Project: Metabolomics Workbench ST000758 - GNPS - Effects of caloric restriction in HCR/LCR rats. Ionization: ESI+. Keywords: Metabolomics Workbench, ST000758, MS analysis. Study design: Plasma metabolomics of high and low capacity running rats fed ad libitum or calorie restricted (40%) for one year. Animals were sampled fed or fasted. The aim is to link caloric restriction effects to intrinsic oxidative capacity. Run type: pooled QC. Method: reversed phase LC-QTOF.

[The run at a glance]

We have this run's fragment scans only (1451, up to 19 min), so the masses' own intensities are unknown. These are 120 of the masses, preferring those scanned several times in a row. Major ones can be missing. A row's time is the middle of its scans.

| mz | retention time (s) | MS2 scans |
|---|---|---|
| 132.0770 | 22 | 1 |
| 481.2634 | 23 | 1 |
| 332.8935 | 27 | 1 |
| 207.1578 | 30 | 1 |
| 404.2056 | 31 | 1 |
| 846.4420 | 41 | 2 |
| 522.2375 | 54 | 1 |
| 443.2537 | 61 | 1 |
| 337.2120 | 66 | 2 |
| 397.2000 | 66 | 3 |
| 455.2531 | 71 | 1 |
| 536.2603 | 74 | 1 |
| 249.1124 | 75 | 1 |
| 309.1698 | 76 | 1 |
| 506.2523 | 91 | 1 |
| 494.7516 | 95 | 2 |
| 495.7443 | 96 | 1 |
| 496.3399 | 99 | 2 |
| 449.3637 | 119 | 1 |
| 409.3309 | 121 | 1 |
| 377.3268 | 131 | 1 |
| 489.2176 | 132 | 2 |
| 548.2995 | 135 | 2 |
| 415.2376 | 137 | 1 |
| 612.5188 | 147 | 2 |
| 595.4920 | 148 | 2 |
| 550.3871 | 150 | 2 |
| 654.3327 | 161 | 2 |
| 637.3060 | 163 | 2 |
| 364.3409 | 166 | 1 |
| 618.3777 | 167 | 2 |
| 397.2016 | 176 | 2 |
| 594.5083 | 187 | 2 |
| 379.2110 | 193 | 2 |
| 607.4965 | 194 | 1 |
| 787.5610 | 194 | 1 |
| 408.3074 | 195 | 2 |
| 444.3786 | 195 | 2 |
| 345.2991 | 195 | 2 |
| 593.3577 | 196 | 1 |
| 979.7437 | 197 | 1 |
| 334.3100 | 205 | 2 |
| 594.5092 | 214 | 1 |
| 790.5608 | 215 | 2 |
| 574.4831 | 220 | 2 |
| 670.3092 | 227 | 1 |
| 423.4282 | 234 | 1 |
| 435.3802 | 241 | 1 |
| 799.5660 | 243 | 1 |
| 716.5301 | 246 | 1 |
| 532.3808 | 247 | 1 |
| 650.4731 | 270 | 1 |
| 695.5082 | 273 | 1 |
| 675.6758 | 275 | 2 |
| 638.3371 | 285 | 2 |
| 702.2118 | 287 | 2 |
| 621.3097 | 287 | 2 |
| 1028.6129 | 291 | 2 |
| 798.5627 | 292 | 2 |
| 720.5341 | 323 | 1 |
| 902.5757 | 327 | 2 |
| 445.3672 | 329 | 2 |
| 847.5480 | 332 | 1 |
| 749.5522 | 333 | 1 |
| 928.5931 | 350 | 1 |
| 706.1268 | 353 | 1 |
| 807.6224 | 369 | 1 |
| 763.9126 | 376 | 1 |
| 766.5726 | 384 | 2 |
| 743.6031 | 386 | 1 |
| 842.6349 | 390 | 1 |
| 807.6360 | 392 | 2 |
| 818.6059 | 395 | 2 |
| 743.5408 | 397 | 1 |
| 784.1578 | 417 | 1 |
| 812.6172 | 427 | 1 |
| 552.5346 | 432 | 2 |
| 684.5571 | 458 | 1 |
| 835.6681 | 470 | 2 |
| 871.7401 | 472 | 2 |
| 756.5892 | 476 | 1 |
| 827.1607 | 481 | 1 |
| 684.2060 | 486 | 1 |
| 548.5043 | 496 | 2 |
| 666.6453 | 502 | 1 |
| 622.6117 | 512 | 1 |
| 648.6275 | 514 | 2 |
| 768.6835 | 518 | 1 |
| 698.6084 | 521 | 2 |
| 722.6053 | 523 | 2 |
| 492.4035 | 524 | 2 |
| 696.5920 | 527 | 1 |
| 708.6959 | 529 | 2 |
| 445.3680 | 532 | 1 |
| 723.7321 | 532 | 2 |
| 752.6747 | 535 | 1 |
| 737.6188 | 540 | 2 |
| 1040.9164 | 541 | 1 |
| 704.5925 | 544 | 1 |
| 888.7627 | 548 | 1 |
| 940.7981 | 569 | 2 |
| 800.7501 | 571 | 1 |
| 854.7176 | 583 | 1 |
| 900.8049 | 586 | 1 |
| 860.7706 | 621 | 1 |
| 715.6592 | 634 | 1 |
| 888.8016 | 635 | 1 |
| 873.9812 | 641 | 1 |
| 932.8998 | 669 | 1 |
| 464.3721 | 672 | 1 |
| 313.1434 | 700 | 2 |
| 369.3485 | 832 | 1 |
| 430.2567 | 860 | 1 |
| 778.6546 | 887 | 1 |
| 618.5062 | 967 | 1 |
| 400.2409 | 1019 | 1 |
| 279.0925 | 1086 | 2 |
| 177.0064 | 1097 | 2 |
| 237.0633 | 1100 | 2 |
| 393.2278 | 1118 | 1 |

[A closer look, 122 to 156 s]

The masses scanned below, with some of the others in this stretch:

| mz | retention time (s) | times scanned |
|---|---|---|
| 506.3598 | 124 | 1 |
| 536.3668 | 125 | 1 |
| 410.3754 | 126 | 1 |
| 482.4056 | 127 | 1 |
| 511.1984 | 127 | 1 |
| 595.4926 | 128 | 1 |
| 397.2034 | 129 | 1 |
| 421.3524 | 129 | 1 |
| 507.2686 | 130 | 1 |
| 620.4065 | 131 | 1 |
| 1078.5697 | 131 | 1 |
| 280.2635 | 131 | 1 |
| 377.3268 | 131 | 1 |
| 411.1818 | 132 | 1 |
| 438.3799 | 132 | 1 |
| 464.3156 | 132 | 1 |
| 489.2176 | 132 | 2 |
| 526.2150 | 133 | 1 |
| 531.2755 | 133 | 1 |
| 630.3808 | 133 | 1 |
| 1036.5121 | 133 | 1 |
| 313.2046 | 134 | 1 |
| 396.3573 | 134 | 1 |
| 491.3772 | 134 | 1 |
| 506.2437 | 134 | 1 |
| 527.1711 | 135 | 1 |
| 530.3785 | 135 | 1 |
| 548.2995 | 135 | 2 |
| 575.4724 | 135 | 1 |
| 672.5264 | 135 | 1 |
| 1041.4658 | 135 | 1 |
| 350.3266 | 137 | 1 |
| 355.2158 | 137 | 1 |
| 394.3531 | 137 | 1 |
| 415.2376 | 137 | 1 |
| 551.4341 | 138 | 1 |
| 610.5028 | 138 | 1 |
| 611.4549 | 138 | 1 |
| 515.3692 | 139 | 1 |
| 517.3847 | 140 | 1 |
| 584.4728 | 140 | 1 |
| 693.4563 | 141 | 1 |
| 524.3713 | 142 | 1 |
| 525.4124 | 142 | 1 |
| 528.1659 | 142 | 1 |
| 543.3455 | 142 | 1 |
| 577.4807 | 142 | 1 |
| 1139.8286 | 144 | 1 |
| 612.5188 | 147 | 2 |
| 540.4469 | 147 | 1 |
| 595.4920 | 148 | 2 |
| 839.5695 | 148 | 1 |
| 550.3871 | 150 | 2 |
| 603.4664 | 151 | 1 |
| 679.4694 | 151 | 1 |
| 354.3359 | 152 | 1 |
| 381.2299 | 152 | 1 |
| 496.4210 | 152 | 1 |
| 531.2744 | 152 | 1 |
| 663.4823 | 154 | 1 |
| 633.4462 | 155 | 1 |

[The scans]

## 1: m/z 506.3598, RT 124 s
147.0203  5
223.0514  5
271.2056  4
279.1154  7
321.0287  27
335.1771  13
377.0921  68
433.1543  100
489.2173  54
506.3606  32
Ion formula probably C26H53NO6P+. Some main peaks are unassigned, so the spectrum may be mixed.

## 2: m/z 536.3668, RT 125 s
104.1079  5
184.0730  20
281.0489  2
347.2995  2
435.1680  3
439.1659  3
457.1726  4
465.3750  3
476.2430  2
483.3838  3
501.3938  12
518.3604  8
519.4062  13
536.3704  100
Likely formula C27H54NO7P ([M+H]+, ion C27H55NO7P+).

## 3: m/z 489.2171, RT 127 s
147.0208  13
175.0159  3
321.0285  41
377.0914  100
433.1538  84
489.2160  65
Ion formula probably C23H39O7P2+. This ion alone may not settle the call.
Assigned peaks: m/z 489.2160 precursor; m/z 433.1538 C19H31O7P2+ (C4H8 lost); m/z 377.0914 C15H23O7P2+; m/z 321.0285 C11H15O7P2+; m/z 147.0208 C5H8O3P+

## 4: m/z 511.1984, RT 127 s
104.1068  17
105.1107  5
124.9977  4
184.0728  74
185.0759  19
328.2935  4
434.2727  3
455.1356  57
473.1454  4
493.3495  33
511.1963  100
Mass differences fit C4H8 to 455.1356. By mass alone: 104.1068 C5H14NO+. Commonly read as 104.1068 (choline), though other structures fit.

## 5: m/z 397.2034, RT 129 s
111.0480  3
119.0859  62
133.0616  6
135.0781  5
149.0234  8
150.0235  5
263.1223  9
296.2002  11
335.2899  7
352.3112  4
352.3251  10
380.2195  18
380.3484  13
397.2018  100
Ion formula probably C24H29O5+. A better scan would help confirm this.

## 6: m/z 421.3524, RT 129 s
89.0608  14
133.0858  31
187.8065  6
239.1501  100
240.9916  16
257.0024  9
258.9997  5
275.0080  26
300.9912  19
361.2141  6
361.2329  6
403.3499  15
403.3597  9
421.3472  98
Candidate ion formulas, none certain: C23H49O6+, score 0.17.

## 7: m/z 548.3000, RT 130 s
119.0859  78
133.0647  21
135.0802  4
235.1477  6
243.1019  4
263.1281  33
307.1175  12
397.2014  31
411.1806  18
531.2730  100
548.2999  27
Likely formula C33H38O6 ([M+NH4]+, ion C33H42NO6+).
Assigned peaks: m/z 548.2999 precursor; m/z 531.2730 C33H39O6+ (NH3 lost); m/z 411.1806 C24H27O6+; m/z 397.2014 C24H29O5+; m/z 307.1175 C16H19O6+; m/z 263.1281 C15H19O4+; m/z 243.1019 C15H15O3+; m/z 235.1477 C18H19+; m/z 133.0647 C9H9O+; m/z 119.0859 C9H11+

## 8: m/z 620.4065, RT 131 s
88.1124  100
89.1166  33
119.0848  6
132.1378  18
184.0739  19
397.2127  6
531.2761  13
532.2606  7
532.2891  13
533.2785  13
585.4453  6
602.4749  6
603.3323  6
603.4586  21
By mass alone: 132.1378 C7H18NO+, 88.1124 C5H14N+.

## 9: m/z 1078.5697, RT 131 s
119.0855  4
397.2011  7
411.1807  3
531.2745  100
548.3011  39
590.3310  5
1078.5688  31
Ion formula probably C66H80NO12+. This ion alone may not settle the call. Some main peaks are unassigned, so the spectrum may be mixed.

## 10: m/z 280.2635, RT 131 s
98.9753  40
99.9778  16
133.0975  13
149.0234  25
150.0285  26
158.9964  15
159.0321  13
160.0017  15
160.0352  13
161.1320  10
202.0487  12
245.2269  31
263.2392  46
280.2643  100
Ion formula probably C18H34NO+.

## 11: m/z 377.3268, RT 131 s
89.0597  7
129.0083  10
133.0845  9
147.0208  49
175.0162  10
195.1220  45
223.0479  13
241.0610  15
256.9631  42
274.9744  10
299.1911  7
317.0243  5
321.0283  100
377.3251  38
Ion formula probably C21H45O5+.

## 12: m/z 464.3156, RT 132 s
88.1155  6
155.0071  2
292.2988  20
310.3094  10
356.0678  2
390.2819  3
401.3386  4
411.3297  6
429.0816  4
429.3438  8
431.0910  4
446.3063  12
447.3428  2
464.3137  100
Ion formula probably C23H47NO6P+. A better scan would help confirm this.

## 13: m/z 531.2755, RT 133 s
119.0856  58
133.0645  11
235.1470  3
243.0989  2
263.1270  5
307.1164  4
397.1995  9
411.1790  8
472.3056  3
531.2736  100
Ion formula probably C33H39O6+. This ion alone may not settle the call.
Assigned peaks: m/z 531.2736 precursor; m/z 411.1790 C24H27O6+; m/z 397.1995 C24H29O5+; m/z 307.1164 C16H19O6+; m/z 263.1270 C15H19O4+; m/z 133.0645 C9H9O+; m/z 119.0856 C9H11+

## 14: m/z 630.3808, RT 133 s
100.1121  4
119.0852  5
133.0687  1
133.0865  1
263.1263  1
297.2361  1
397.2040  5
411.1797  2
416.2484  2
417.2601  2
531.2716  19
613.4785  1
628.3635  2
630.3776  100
By mass alone: 119.0852 C9H11+, 100.1121 C6H14N+.

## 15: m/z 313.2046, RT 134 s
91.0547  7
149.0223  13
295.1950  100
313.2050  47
Mass differences fit H2O to 295.1950. By mass alone: 91.0547 C7H7+. Candidate ion formulas, none certain: C16H30N2O2P+, score 0.33.

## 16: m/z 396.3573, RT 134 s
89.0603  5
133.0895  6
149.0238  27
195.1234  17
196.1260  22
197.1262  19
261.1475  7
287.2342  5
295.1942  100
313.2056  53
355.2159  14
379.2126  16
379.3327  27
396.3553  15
Mass differences fit NH3 to 379.3327. By mass alone: 89.0603 C4H9O2+.

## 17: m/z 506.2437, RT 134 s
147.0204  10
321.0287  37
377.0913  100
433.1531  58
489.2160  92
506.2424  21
Likely formula C23H38O7P2 ([M+NH4]+, ion C23H42NO7P2+).
Assigned peaks: m/z 506.2424 precursor; m/z 489.2160 C23H39O7P2+ (NH3 lost); m/z 433.1531 C19H31O7P2+ (C4H11N lost); m/z 377.0913 C15H23O7P2+; m/z 321.0287 C11H15O7P2+; m/z 147.0204 C5H8O3P+
Ranked candidates for C23H38O7P2 [M+NH4]+: CC(C)(C)c1cc(C(C)(C)C)c(OP2OCC3(CO2)COP(=O)(O)OC3)c(C(C)(C)C)c1 (in silico), p=18%; none of these, p=82%

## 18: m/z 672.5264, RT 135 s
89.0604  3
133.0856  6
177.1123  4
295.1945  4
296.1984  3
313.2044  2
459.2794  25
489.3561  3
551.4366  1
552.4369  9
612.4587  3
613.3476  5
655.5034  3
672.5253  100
Likely formula C34H70O11 ([M+NH4]+, ion C34H74NO11+).
Assigned peaks: m/z 672.5253 precursor; m/z 655.5034 C34H71O11+ (NH3 lost); m/z 552.4369 C33H60O6+•; m/z 459.2794 C20H43O11+; m/z 296.1984 C17H28O4+•; m/z 295.1945 C20H25NO+•; m/z 177.1123 C8H17O4+; m/z 133.0856 C6H13O3+; m/z 89.0604 C4H9O2+
Ranked candidates for C34H70O11 [M+NH4]+: CCCCCCCCCCCCCCOCCOCCOCCOCCOCCOCCOCCOCCOCCOCCO, p=35%; CCCCCCCCCCCCC(C)OCCOCCOCCOCCOCCOCCOCCOCCOCCOCCO (in silico), p=5%; none of these, p=60%

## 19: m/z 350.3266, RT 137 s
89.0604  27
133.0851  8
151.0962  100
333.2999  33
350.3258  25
[M+NH4]+ of C19H40O4; a weak lead is 2-[2-(2-tridecoxyethoxy)ethoxy]ethanol, CCCCCCCCCCCCCOCCOCCOCCO or something close to it. Class: Organooxygen compounds.
Assigned peaks: m/z 350.3258 precursor; m/z 333.2999 C19H41O4+ (NH3 lost); m/z 151.0962 C6H15O4+

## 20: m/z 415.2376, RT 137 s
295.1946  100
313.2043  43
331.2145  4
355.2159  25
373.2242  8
Mass differences fit C2H4O2 to 355.2159. Candidate ion formulas, none certain: C19H35N4O4S+, score 0.11.

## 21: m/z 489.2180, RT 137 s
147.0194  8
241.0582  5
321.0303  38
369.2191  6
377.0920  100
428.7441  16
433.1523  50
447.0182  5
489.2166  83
Comes out with scan 17, and the two masses fit one molecule, C23H38O7P2, as [M+NH4]+ there and [M+H]+ here. The ion is then C23H39O7P2+.
Assigned peaks: m/z 489.2166 precursor; m/z 433.1523 C19H31O7P2+ (C4H8 lost); m/z 377.0920 C15H23O7P2+; m/z 369.2191 C20H34O4P+; m/z 321.0303 C11H15O7P2+

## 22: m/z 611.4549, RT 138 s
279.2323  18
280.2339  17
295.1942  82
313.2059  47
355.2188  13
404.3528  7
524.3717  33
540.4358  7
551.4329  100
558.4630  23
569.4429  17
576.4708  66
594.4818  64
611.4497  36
Mass differences fit C2H2O to 569.4429, C2H4O2 to 551.4329.

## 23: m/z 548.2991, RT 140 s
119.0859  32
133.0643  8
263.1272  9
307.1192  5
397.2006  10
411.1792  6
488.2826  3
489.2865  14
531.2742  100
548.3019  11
Likely formula C33H38O6 ([M+NH4]+, ion C33H42NO6+).
Assigned peaks: m/z 548.3019 precursor; m/z 531.2742 C33H39O6+ (NH3 lost); m/z 489.2865 C31H39NO4+•; m/z 411.1792 C24H27O6+; m/z 397.2006 C24H29O5+; m/z 307.1192 C16H19O6+; m/z 263.1272 C15H19O4+; m/z 133.0643 C9H9O+; m/z 119.0859 C9H11+

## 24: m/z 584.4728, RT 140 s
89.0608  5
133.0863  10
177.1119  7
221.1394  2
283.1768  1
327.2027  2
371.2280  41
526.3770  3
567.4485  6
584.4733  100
[M+NH4]+ of C30H62O9; a weak lead is CCCCCCCCCCCCCCOCCOCCOCCOCCOCCOCCOCCOCCO or something close to it. Class: Organooxygen compounds.
Assigned peaks: m/z 584.4733 precursor; m/z 567.4485 C30H63O9+ (NH3 lost); m/z 371.2280 C16H35O9+; m/z 327.2027 C14H31O8+; m/z 221.1394 C10H21O5+; m/z 177.1119 C8H17O4+; m/z 133.0863 C6H13O3+; m/z 89.0608 C4H9O2+
Ranked candidates for C30H62O9 [M+NH4]+: CCCCCCCCCCCCCCOCCOCCOCCOCCOCCOCCOCCOCCO, p=39%; CCCCCCCCCCCCC(C)OCCOCCOCCOCCOCCOCCOCCOCCO (in silico), p=5%; none of these, p=56%

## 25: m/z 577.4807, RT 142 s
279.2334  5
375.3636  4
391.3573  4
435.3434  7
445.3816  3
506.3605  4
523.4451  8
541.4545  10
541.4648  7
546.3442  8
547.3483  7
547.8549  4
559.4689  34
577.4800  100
Ion formula probably C36H65O5+. The call may need more than this one scan.

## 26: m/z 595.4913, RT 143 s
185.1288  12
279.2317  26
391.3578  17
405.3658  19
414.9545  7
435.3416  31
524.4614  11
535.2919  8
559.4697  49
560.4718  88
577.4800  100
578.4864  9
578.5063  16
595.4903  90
Ion formula probably C36H67O6+. A better scan would help confirm this.

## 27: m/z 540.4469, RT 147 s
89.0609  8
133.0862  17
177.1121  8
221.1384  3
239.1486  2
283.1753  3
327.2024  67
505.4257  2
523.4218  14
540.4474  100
Likely formula C28H58O8 ([M+NH4]+, ion C28H62NO8+).
Assigned peaks: m/z 540.4474 precursor; m/z 523.4218 C28H59O8+ (NH3 lost); m/z 327.2024 C14H31O8+; m/z 283.1753 C12H27O7+
Ranked candidates for C28H58O8 [M+NH4]+: CCCCCCCCCCCCCCOCCOCCOCCOCCOCCOCCOCCO, p=26%; CCCCCCCCCCCCC(C)OCCOCCOCCOCCOCCOCCOCCO (in silico), p=6%; none of these, p=68%

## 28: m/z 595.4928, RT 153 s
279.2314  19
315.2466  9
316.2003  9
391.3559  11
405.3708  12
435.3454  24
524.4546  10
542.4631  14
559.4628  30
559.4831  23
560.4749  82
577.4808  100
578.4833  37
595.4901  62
Composition C36H67O6+; not identified further. A better scan would help confirm this.

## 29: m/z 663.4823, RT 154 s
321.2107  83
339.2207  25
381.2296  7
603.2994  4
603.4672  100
Ion formula probably C37H68NaO8+. This ion alone may not settle the call.

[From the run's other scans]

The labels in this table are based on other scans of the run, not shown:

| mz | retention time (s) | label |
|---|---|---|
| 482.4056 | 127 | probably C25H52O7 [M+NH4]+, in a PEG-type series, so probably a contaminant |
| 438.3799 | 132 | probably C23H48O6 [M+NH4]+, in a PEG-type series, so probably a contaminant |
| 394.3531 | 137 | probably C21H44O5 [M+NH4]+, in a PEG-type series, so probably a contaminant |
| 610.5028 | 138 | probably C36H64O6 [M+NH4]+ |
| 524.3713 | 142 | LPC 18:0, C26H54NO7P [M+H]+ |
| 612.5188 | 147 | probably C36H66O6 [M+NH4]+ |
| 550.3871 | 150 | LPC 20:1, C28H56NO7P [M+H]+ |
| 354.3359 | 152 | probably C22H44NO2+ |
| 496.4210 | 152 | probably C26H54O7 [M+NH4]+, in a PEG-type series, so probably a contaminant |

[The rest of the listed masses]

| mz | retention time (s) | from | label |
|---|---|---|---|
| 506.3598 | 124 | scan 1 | tentatively C26H53NO6P+ (the spectrum may be mixed) |
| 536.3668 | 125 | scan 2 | probably C27H54NO7P [M+H]+ |
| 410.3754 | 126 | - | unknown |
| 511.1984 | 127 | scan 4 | unknown |
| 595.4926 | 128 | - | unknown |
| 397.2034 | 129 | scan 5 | tentatively C24H29O5+ |
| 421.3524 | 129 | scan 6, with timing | probably [M+H]+ of the molecule that gives 438.3799 (C23H48O6), in a PEG-type series, so probably a contaminant |
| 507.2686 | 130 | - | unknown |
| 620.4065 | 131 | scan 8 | unknown |
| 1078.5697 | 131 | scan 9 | tentatively C66H80NO12+ (the spectrum may be mixed) |
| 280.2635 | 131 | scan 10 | tentatively C18H34NO+ |
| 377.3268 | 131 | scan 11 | tentatively C21H45O5+ |
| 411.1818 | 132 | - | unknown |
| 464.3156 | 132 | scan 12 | tentatively C23H47NO6P+ |
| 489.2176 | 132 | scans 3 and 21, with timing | probably [M+H]+ of the molecule that gives 506.2437 (C23H38O7P2) |
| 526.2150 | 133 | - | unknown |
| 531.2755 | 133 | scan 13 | tentatively C33H39O6+ |
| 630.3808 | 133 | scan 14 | unknown |
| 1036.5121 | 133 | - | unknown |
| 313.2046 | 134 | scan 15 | unknown |
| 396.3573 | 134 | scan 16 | unknown |
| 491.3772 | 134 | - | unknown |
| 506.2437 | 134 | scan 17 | probably C23H38O7P2 [M+NH4]+ |
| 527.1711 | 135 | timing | probably [M+K]+ of the molecule that gives 506.2437 (C23H38O7P2) |
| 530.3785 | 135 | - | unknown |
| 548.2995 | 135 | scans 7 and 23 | probably C33H38O6 [M+NH4]+ |
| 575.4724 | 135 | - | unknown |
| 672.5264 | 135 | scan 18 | probably C34H70O11 [M+NH4]+ |
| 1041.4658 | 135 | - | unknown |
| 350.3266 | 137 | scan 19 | tentatively 2-[2-(2-tridecoxyethoxy)ethoxy]ethanol or an isomer, C19H40O4 [M+NH4]+, usually a lab contaminant |
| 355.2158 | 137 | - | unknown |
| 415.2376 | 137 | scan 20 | unknown |
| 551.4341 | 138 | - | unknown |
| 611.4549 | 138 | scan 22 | unknown |
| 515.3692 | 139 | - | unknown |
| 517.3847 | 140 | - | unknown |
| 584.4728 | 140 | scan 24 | tentatively CCCCCCCCCCCCCCOCCOCCOCCOCCOCCOCCOCCOCCO or an isomer, C30H62O9 [M+NH4]+, usually a lab contaminant |
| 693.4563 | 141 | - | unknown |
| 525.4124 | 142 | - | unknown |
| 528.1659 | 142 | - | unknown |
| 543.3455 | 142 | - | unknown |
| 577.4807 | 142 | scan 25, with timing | probably [M+H-H2O]+ of the molecule that gives 612.5188 (C36H66O6) |
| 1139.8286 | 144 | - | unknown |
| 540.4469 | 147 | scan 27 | probably C28H58O8 [M+NH4]+, in a PEG-type series, so probably a contaminant |
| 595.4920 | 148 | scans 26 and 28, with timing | probably [M+H]+ of the molecule that gives 612.5188 (C36H66O6) |
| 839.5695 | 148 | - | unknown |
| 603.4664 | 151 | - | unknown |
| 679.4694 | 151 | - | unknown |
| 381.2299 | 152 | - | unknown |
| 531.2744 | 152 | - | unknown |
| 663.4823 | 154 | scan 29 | tentatively C37H68NaO8+ |
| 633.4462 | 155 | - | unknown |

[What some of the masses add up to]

- At 132 s, 2 masses probably come from one molecule, C23H48O6, in a PEG-type series, so probably a contaminant: 438.3799 [M+NH4]+ and 421.3524 [M+H]+.
- At 134 s, 3 masses probably come from one molecule, C23H38O7P2: 506.2437 [M+NH4]+, 489.2176 [M+H]+ and 527.1711 [M+K]+.
- At 147 s, 3 masses probably come from one molecule, C36H66O6: 612.5188 [M+NH4]+, 595.4920 [M+H]+ and 577.4807 [M+H-H2O]+.